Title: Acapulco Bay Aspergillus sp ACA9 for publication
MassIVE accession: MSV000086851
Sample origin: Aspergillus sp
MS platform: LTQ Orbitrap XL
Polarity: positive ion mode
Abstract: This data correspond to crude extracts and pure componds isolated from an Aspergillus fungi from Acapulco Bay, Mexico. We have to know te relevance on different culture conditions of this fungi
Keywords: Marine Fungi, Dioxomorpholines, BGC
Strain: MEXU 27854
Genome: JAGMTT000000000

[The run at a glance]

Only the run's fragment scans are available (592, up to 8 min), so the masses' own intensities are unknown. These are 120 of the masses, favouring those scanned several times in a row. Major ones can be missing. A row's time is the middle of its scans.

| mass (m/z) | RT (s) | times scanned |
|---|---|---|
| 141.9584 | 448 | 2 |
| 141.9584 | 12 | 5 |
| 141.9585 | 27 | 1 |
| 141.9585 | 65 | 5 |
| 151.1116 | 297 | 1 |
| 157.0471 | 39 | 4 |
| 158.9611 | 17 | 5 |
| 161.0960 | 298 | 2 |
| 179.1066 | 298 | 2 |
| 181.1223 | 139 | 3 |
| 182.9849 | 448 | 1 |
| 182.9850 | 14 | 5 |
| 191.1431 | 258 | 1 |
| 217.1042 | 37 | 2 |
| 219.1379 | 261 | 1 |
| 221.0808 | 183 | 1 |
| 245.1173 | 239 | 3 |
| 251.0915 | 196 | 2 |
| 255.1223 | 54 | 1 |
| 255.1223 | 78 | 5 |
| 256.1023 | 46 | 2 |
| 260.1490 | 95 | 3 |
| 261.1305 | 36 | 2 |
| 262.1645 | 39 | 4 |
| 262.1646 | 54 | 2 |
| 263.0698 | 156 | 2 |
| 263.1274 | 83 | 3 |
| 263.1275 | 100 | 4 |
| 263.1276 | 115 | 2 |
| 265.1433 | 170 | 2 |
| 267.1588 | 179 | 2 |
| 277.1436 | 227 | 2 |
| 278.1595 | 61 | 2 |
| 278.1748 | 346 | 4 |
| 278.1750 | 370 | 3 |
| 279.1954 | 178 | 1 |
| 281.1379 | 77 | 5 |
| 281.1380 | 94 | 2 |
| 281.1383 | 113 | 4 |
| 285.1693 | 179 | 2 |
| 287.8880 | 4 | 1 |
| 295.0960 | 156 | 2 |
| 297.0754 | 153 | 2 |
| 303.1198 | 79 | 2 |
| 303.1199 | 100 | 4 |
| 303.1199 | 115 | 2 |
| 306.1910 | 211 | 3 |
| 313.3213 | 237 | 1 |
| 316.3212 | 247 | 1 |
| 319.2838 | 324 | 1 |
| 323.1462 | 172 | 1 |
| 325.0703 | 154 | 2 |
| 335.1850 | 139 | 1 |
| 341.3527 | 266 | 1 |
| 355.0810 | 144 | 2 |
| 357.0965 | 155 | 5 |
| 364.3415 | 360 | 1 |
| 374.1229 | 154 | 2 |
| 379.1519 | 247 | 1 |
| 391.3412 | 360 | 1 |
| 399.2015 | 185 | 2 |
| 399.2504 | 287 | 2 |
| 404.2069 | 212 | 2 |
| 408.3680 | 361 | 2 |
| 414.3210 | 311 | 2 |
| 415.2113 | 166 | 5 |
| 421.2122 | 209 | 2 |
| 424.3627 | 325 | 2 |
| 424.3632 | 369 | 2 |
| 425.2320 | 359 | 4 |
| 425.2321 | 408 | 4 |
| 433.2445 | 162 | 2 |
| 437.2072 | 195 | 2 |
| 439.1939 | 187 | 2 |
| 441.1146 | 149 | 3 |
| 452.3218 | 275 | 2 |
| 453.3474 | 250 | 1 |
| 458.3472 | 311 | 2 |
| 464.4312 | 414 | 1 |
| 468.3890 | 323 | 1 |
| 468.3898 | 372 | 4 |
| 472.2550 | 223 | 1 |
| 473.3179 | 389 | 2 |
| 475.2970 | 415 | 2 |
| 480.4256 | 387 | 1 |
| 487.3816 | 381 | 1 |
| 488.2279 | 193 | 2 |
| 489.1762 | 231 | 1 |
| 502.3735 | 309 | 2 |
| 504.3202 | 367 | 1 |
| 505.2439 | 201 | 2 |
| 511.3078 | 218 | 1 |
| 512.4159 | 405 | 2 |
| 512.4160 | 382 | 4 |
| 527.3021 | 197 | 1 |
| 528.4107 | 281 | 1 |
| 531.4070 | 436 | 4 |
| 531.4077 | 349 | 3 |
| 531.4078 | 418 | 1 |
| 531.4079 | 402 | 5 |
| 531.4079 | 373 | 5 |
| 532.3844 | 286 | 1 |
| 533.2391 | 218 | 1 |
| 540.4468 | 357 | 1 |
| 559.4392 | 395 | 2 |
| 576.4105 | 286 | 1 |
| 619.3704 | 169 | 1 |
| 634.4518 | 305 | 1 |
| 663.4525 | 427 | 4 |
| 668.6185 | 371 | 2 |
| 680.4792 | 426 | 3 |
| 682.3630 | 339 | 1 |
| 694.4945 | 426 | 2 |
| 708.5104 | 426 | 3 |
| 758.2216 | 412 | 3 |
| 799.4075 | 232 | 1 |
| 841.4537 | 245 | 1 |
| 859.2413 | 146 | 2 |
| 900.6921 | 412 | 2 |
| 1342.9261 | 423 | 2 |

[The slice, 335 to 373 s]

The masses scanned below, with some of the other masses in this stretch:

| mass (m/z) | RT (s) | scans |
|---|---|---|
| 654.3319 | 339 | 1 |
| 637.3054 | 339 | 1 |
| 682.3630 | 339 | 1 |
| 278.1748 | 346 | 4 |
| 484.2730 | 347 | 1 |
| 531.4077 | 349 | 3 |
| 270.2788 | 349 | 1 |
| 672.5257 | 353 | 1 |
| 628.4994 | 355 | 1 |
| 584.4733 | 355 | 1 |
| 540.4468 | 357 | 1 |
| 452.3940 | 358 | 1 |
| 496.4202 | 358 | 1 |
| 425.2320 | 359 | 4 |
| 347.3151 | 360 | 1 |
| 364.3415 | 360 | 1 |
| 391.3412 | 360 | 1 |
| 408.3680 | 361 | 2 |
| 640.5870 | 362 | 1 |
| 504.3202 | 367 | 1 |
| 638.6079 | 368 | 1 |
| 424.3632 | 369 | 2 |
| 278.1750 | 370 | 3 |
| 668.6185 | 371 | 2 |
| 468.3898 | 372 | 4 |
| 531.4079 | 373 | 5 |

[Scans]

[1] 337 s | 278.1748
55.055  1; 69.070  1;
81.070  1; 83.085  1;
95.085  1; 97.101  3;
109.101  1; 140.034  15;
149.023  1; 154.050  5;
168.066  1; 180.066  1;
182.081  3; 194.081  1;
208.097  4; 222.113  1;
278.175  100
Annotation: Peaks explained: 208.097 C11H14NO3+, 182.081 C9H12NO3+, 154.050 C7H8NO3+, 140.034 C6H6NO3+. C16H24NO3+; most likely C16H23NO3 as [M+H]+. No structure assigned. Confidence 0.90.
Chance of each structure for C16H23NO3 [M+H]+: Cordypyridone B, C=CC1(C)CC(C)CC(C)C1c1c(O)ccn(O)c1=O: 0.33; CC1CC(C)C2c3c(ccn(O)c3=O)OC(C)C2(C)C1: 0.16; C=CCC1CC(C)CC(C)C1c1c(O)ccn(O)c1=O: 0.12; Hypocrellutin A, CC1CC(C)C2c3c(ccn(O)c3=O)OC(C)(C1)C2C: 0.10; other: 0.29

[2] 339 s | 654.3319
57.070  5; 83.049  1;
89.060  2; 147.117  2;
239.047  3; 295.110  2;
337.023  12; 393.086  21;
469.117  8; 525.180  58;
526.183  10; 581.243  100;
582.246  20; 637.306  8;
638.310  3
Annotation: Tentative composition C33H54NO8P2+. The call may need more than this one scan. Confidence 0.68.
Chance of each structure for C33H50O8P2 [M+NH4]+: CC(C)(C)c1ccc(OP2(=O)OCC3(CO2)COP(=O)(Oc2ccc(C(C)(C)C)cc2C(C)(C)C)OC3)c(C(C)(C)C)c1: 0.34; other: 0.66

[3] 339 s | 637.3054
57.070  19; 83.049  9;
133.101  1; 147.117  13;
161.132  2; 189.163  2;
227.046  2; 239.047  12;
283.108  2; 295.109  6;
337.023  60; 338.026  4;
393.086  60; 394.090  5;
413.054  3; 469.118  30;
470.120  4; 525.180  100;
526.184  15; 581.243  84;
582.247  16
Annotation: Neutral losses: C4H8 to 581.243. Tentative composition C33H51O8P2+. Confidence 0.58.
Chance of each structure for C33H50O8P2 [M+H]+: CC(C)(C)c1ccc(OP2(=O)OCC3(CO2)COP(=O)(Oc2ccc(C(C)(C)C)cc2C(C)(C)C)OC3)c(C(C)(C)C)c1: 0.47; other: 0.53

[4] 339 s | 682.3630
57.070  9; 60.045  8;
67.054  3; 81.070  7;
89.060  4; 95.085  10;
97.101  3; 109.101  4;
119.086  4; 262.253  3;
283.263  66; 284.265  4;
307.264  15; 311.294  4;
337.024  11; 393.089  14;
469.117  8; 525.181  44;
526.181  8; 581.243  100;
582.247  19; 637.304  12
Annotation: Neutral losses: C2H7N to 637.304. Low-mass fragments fit 95.085 C7H11+, 81.070 C6H9+, 60.045 C2H6NO+, 57.070 C4H9+. No formula scored well. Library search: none.

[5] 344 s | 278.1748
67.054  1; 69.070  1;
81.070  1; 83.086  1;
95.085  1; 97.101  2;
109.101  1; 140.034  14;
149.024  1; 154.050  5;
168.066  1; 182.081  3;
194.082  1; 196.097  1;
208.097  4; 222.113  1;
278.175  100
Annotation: Fragment formulas: 208.097 C11H14NO3+, 182.081 C9H12NO3+, 154.050 C7H8NO3+, 140.034 C6H6NO3+. C16H24NO3+; most likely C16H23NO3 as [M+H]+. No structure assigned. Confidence 0.89.
Chance of each structure for C16H23NO3 [M+H]+: Cordypyridone B, C=CC1(C)CC(C)CC(C)C1c1c(O)ccn(O)c1=O: 0.33; CC1CC(C)C2c3c(ccn(O)c3=O)OC(C)C2(C)C1: 0.16; C=CCC1CC(C)CC(C)C1c1c(O)ccn(O)c1=O: 0.12; Hypocrellutin A, CC1CC(C)C2c3c(ccn(O)c3=O)OC(C)(C1)C2C: 0.10; other: 0.29

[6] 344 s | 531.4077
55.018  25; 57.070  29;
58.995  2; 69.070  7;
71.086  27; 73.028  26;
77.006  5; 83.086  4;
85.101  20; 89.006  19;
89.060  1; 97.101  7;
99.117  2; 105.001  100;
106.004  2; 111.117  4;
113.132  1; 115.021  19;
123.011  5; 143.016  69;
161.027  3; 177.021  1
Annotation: Assigned product ions: 143.016 C6H7O2S+, 105.001 C3H5O2S+, 57.070 C4H9+. C30H59O5S+; most likely C30H58O5S as [M+H]+. No structure assigned. Confidence 0.97.

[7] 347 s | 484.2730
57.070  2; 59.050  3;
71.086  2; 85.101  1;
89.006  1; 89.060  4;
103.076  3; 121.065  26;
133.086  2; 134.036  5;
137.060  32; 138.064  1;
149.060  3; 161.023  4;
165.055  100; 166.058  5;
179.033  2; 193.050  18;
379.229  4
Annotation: Ranked ion formulas (unconfirmed): C25H42NO6S+, score 0.58. Under C25H42NO6S+: peaks explained: 193.050 C10H9O4+, 165.055 C9H9O3+, 137.060 C8H9O2+, 121.065 C8H9O+. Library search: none.

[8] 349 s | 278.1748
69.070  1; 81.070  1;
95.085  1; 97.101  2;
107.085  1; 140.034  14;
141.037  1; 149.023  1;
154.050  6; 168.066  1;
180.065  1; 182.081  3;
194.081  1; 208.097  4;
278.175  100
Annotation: Fragments: 208.097 C11H14NO3+, 182.081 C9H12NO3+, 168.066 C8H10NO3+, 154.050 C7H8NO3+, 140.034 C6H6NO3+, 97.101 C7H13+. C16H24NO3+; most likely C16H23NO3 as [M+H]+. No structure assigned. Confidence 0.89.
Chance of each structure for C16H23NO3 [M+H]+: Cordypyridone B, C=CC1(C)CC(C)CC(C)C1c1c(O)ccn(O)c1=O: 0.33; CC1CC(C)C2c3c(ccn(O)c3=O)OC(C)C2(C)C1: 0.16; C=CCC1CC(C)CC(C)C1c1c(O)ccn(O)c1=O: 0.12; Hypocrellutin A, CC1CC(C)C2c3c(ccn(O)c3=O)OC(C)(C1)C2C: 0.10; other: 0.29

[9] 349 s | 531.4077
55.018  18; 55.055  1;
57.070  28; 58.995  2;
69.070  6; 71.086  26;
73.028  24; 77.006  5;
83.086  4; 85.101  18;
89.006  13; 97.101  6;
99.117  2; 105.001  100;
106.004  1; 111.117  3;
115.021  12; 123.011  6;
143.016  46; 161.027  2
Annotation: Assigned product ions: 143.016 C6H7O2S+, 105.001 C3H5O2S+. C30H59O5S+; most likely C30H58O5S as [M+H]+. No structure assigned. Confidence 0.97. Class: Carboxylic acids and derivatives.

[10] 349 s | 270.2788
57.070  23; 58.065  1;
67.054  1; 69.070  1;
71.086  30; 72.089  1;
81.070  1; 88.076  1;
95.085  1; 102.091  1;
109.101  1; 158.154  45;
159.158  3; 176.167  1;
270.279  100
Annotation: Assigned ions: 158.154 C9H20NO+, 71.086 C5H11+. C17H36NO+; most likely C17H35NO as [M+H]+. No structure assigned. Confidence 0.97.
Chance of each structure for C17H35NO [M+H]+: N,N-bis(2-ethylhexyl)formamide, CCCCC(CC)CN(C=O)CC(CC)CCCC: 0.28; N,N-dioctylformamide, CCCCCCCCN(C=O)CCCCCCCC: 0.06; N-octylnonanamide, CCCCCCCCNC(=O)CCCCCCCC: 0.04; other: 0.62

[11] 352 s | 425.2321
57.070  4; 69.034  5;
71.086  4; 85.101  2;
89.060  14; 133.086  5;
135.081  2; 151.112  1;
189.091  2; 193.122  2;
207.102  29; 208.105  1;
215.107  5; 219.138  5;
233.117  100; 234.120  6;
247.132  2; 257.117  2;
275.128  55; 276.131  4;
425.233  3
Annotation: Assigned product ions: 275.128 C16H19O4+, 233.117 C14H17O3+, 207.102 C12H15O3+, 69.034 C4H5O+. C26H33O5+; most likely C26H32O5 as [M+H]+. No structure assigned. Confidence 0.92.

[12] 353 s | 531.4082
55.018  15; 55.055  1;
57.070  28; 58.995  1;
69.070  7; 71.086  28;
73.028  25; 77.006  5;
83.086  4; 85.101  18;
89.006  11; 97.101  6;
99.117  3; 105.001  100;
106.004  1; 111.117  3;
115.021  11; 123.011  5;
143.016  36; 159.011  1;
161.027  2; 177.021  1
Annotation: Assigned product ions: 143.016 C6H7O2S+, 105.001 C3H5O2S+, 71.086 C5H11+, 57.070 C4H9+. C30H59O5S+; most likely C30H58O5S as [M+H]+. No structure assigned. Confidence 0.97. Class: Carboxylic acids and derivatives.

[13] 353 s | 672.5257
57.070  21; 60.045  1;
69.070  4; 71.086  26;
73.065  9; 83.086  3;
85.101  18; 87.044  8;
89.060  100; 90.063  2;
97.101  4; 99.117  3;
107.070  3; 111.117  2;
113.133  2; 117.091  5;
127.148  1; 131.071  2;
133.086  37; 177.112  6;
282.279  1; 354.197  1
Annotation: Fragments: 133.086 C6H13O3+, 89.060 C4H9O2+, 85.101 C6H13+, 73.065 C4H9O+, 71.086 C5H11+, 57.070 C4H9+. Tentatively CCCCCCCCCCCCCCOCCOCCOCCOCCOCCOCCOCCOCCOCCOCCO or a related isomer (C34H70O11, [M+NH4]+). Confidence 0.60.

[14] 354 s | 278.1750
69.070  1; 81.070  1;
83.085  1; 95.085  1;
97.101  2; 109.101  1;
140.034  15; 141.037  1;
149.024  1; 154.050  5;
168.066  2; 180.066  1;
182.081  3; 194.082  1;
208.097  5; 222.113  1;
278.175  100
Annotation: Peaks explained: 208.097 C11H14NO3+, 182.081 C9H12NO3+, 154.050 C7H8NO3+, 140.034 C6H6NO3+. C16H24NO3+; most likely C16H23NO3 as [M+H]+. No structure assigned. Confidence 0.90.
Chance of each structure for C16H23NO3 [M+H]+: Cordypyridone B, C=CC1(C)CC(C)CC(C)C1c1c(O)ccn(O)c1=O: 0.33; CC1CC(C)C2c3c(ccn(O)c3=O)OC(C)C2(C)C1: 0.16; C=CCC1CC(C)CC(C)C1c1c(O)ccn(O)c1=O: 0.12; Hypocrellutin A, CC1CC(C)C2c3c(ccn(O)c3=O)OC(C)(C1)C2C: 0.10; other: 0.29

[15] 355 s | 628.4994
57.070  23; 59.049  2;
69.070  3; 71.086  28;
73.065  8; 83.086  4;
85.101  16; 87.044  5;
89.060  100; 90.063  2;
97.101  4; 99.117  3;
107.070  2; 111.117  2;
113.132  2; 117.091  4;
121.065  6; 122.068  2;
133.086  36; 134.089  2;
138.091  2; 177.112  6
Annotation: Fragments: 133.086 C6H13O3+, 89.060 C4H9O2+. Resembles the [M+NH4]+ spectrum of Polidocanol (CCCCCCCCCCCCOCCOCCOCCOCCOCCOCCOCCOCCOCCO, m/z 600.4681); the precursor differs by +C2H4. Likely C32H66O10, observed as [M+NH4]+. Likely change: C2H4 more (chain two carbons longer, or two methyls). The scaffold is a hypothesis.

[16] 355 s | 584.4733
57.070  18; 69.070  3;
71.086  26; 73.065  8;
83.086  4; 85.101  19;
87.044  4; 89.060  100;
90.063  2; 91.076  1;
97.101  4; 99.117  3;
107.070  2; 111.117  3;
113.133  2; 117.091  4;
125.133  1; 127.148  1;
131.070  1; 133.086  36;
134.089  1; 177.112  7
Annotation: Assigned ions: 133.086 C6H13O3+, 89.060 C4H9O2+, 85.101 C6H13+, 71.086 C5H11+. Tentatively CCCCCCCCCCCCCCOCCOCCOCCOCCOCCOCCOCCOCCO or a related isomer (C30H62O9, [M+NH4]+). Confidence 0.61. Class: Organooxygen compounds.

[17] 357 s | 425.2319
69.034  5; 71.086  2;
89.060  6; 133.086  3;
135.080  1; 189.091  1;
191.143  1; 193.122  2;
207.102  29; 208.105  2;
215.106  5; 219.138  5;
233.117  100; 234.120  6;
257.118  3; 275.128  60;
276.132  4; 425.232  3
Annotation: Assigned ions: 275.128 C16H19O4+, 233.117 C14H17O3+, 207.102 C12H15O3+. C26H33O5+; most likely C26H32O5 as [M+H]+. No structure assigned. Confidence 0.92.

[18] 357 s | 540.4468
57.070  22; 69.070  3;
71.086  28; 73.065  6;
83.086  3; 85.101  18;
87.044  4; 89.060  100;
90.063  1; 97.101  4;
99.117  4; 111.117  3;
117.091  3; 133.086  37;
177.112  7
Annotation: Peaks explained: 85.101 C6H13+, 71.086 C5H11+, 57.070 C4H9+. Tentatively CCCCCCCCCCCCCCOCCOCCOCCOCCOCCOCCOCCO or a related isomer (C28H58O8, [M+NH4]+). Confidence 0.61.

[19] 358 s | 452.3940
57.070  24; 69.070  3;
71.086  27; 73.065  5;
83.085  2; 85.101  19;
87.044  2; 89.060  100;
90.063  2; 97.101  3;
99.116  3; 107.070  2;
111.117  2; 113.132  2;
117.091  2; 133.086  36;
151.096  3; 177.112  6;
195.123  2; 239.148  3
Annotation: Assigned product ions: 85.101 C6H13+, 71.086 C5H11+, 57.070 C4H9+. Tentatively CCCCCCCCCCCCCCOCCOCCOCCOCCOCCO or a related isomer (C24H50O6, [M+NH4]+). Confidence 0.55. Class: Organooxygen compounds.

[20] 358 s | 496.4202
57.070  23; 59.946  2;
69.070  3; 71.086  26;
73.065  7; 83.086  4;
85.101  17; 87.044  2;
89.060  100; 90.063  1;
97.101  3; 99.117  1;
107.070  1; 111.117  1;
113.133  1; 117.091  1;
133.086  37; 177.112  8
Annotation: Fragment formulas: 85.101 C6H13+, 71.086 C5H11+, 57.070 C4H9+. Tentatively 3,6,9,12,15,18-Hexaoxadotriacontan-1-ol, CCCCCCCCCCCCCCOCCOCCOCCOCCOCCOCCO or a related isomer (C26H54O7, [M+NH4]+). Confidence 0.53.
Chance of each structure for C26H54O7 [M+NH4]+: 3,6,9,12,15,18-Hexaoxadotriacontan-1-ol, CCCCCCCCCCCCCCOCCOCCOCCOCCOCCOCCO: 0.35; other: 0.65

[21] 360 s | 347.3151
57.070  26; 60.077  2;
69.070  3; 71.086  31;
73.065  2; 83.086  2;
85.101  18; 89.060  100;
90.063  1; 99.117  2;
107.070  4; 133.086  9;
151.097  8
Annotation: Fragment formulas: 85.101 C6H13+, 71.086 C5H11+, 57.070 C4H9+. [M+H]+ of C20H42O4; probably 2-[2-(2-tetradecoxyethoxy)ethoxy]ethanol, CCCCCCCCCCCCCCOCCOCCOCCO or a near isomer. Confidence 0.71.

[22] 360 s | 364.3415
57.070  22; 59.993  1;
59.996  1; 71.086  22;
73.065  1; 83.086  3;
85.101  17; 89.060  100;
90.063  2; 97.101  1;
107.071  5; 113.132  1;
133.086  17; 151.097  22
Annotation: Comes out with scan 21, and the two masses fit one molecule, C20H42O4, as [M+H]+ there and [M+NH4]+ here. Peaks explained: 151.097 C6H15O4+, 71.086 C5H11+, 57.070 C4H9+. Tentatively 2-[2-(2-tetradecoxyethoxy)ethoxy]ethanol, CCCCCCCCCCCCCCOCCOCCOCCO or a related isomer (C20H42O4, [M+NH4]+). Confidence 0.63.

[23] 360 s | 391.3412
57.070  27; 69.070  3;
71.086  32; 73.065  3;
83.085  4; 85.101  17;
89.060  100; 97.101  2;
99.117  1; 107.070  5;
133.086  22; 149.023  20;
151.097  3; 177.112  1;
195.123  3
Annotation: Assigned product ions: 107.070 C4H11O3+, 85.101 C6H13+, 71.086 C5H11+, 57.070 C4H9+. Tentatively 2-[2-[2-(2-tetradecoxyethoxy)ethoxy]ethoxy]ethanol, CCCCCCCCCCCCCCOCCOCCOCCOCCO or a related isomer (C22H46O5, [M+H]+). Confidence 0.65.

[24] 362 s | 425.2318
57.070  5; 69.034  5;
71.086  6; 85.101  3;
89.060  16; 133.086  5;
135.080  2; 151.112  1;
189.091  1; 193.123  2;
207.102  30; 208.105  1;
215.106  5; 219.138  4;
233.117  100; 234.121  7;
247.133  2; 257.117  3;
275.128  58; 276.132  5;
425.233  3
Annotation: Assigned product ions: 275.128 C16H19O4+, 233.117 C14H17O3+, 207.102 C12H15O3+. C26H33O5+; most likely C26H32O5 as [M+H]+. No structure assigned. Confidence 0.92.

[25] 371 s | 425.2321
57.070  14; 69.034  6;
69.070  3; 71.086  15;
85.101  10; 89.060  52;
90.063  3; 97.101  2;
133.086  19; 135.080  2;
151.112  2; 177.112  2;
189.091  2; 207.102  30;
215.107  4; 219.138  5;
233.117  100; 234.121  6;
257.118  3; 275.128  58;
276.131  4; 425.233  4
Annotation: Fragment formulas: 275.128 C16H19O4+, 233.117 C14H17O3+. C26H33O5+; most likely C26H32O5 as [M+H]+. No structure assigned. Confidence 0.91.

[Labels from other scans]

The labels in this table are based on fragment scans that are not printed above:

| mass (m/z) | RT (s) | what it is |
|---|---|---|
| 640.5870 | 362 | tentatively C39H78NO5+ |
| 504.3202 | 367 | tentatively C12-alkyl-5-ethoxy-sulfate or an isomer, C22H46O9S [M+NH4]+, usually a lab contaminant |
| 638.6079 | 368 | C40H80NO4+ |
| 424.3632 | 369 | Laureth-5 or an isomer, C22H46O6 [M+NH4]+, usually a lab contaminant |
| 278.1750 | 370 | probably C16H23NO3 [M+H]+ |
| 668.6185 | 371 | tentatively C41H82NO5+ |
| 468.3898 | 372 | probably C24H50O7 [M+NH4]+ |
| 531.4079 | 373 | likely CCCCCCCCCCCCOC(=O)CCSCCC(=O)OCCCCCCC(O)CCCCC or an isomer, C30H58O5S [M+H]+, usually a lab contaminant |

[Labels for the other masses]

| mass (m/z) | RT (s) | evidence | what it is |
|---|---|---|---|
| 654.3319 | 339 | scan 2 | tentatively C33H54NO8P2+ |
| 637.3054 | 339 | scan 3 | tentatively C33H51O8P2+ |
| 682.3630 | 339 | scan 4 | unlabelled |
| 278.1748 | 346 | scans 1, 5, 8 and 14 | probably C16H23NO3 [M+H]+ |
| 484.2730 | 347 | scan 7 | unlabelled |
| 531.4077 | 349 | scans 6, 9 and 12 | probably C30H58O5S [M+H]+ |
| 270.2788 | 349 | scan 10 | probably C17H35NO [M+H]+ |
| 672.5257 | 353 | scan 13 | tentatively CCCCCCCCCCCCCCOCCOCCOCCOCCOCCOCCOCCOCCOCCOCCO or an isomer, C34H70O11 [M+NH4]+, usually a lab contaminant |
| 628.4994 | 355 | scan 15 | probably C32H66O10 [M+NH4]+, in a PEG-type series, so probably a contaminant |
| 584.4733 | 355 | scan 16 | tentatively CCCCCCCCCCCCCCOCCOCCOCCOCCOCCOCCOCCOCCO or an isomer, C30H62O9 [M+NH4]+, usually a lab contaminant |
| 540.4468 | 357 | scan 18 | tentatively CCCCCCCCCCCCCCOCCOCCOCCOCCOCCOCCOCCO or an isomer, C28H58O8 [M+NH4]+, usually a lab contaminant |
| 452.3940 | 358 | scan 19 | tentatively CCCCCCCCCCCCCCOCCOCCOCCOCCOCCO or an isomer, C24H50O6 [M+NH4]+, usually a lab contaminant |
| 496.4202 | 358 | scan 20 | tentatively 3,6,9,12,15,18-Hexaoxadotriacontan-1-ol or an isomer, C26H54O7 [M+NH4]+, usually a lab contaminant |
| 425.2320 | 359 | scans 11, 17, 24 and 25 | probably C26H32O5 [M+H]+ |
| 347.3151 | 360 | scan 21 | likely 2-[2-(2-tetradecoxyethoxy)ethoxy]ethanol or an isomer, C20H42O4 [M+H]+, usually a lab contaminant |
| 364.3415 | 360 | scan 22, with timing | probably [M+NH4]+ of the molecule that gives 347.3151 (likely 2-[2-(2-tetradecoxyethoxy)ethoxy]ethanol or an isomer), usually a lab contaminant |
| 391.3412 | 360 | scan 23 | tentatively 2-[2-[2-(2-tetradecoxyethoxy)ethoxy]ethoxy]ethanol or an isomer, C22H46O5 [M+H]+, usually a lab contaminant |
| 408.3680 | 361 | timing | probably [M+NH4]+ of the molecule that gives 391.3412 (C22H46O5), usually a lab contaminant |

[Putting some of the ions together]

- At 360 s, 2 masses probably come from one molecule, likely 2-[2-(2-tetradecoxyethoxy)ethoxy]ethanol or an isomer (C20H42O4), usually a lab contaminant: 347.3151 [M+H]+ and 364.3415 [M+NH4]+.
- At 360 s, 2 masses probably come from one molecule, tentatively 2-[2-[2-(2-tetradecoxyethoxy)ethoxy]ethoxy]ethanol or an isomer (C22H46O5), usually a lab contaminant: 391.3412 [M+H]+ and 408.3680 [M+NH4]+.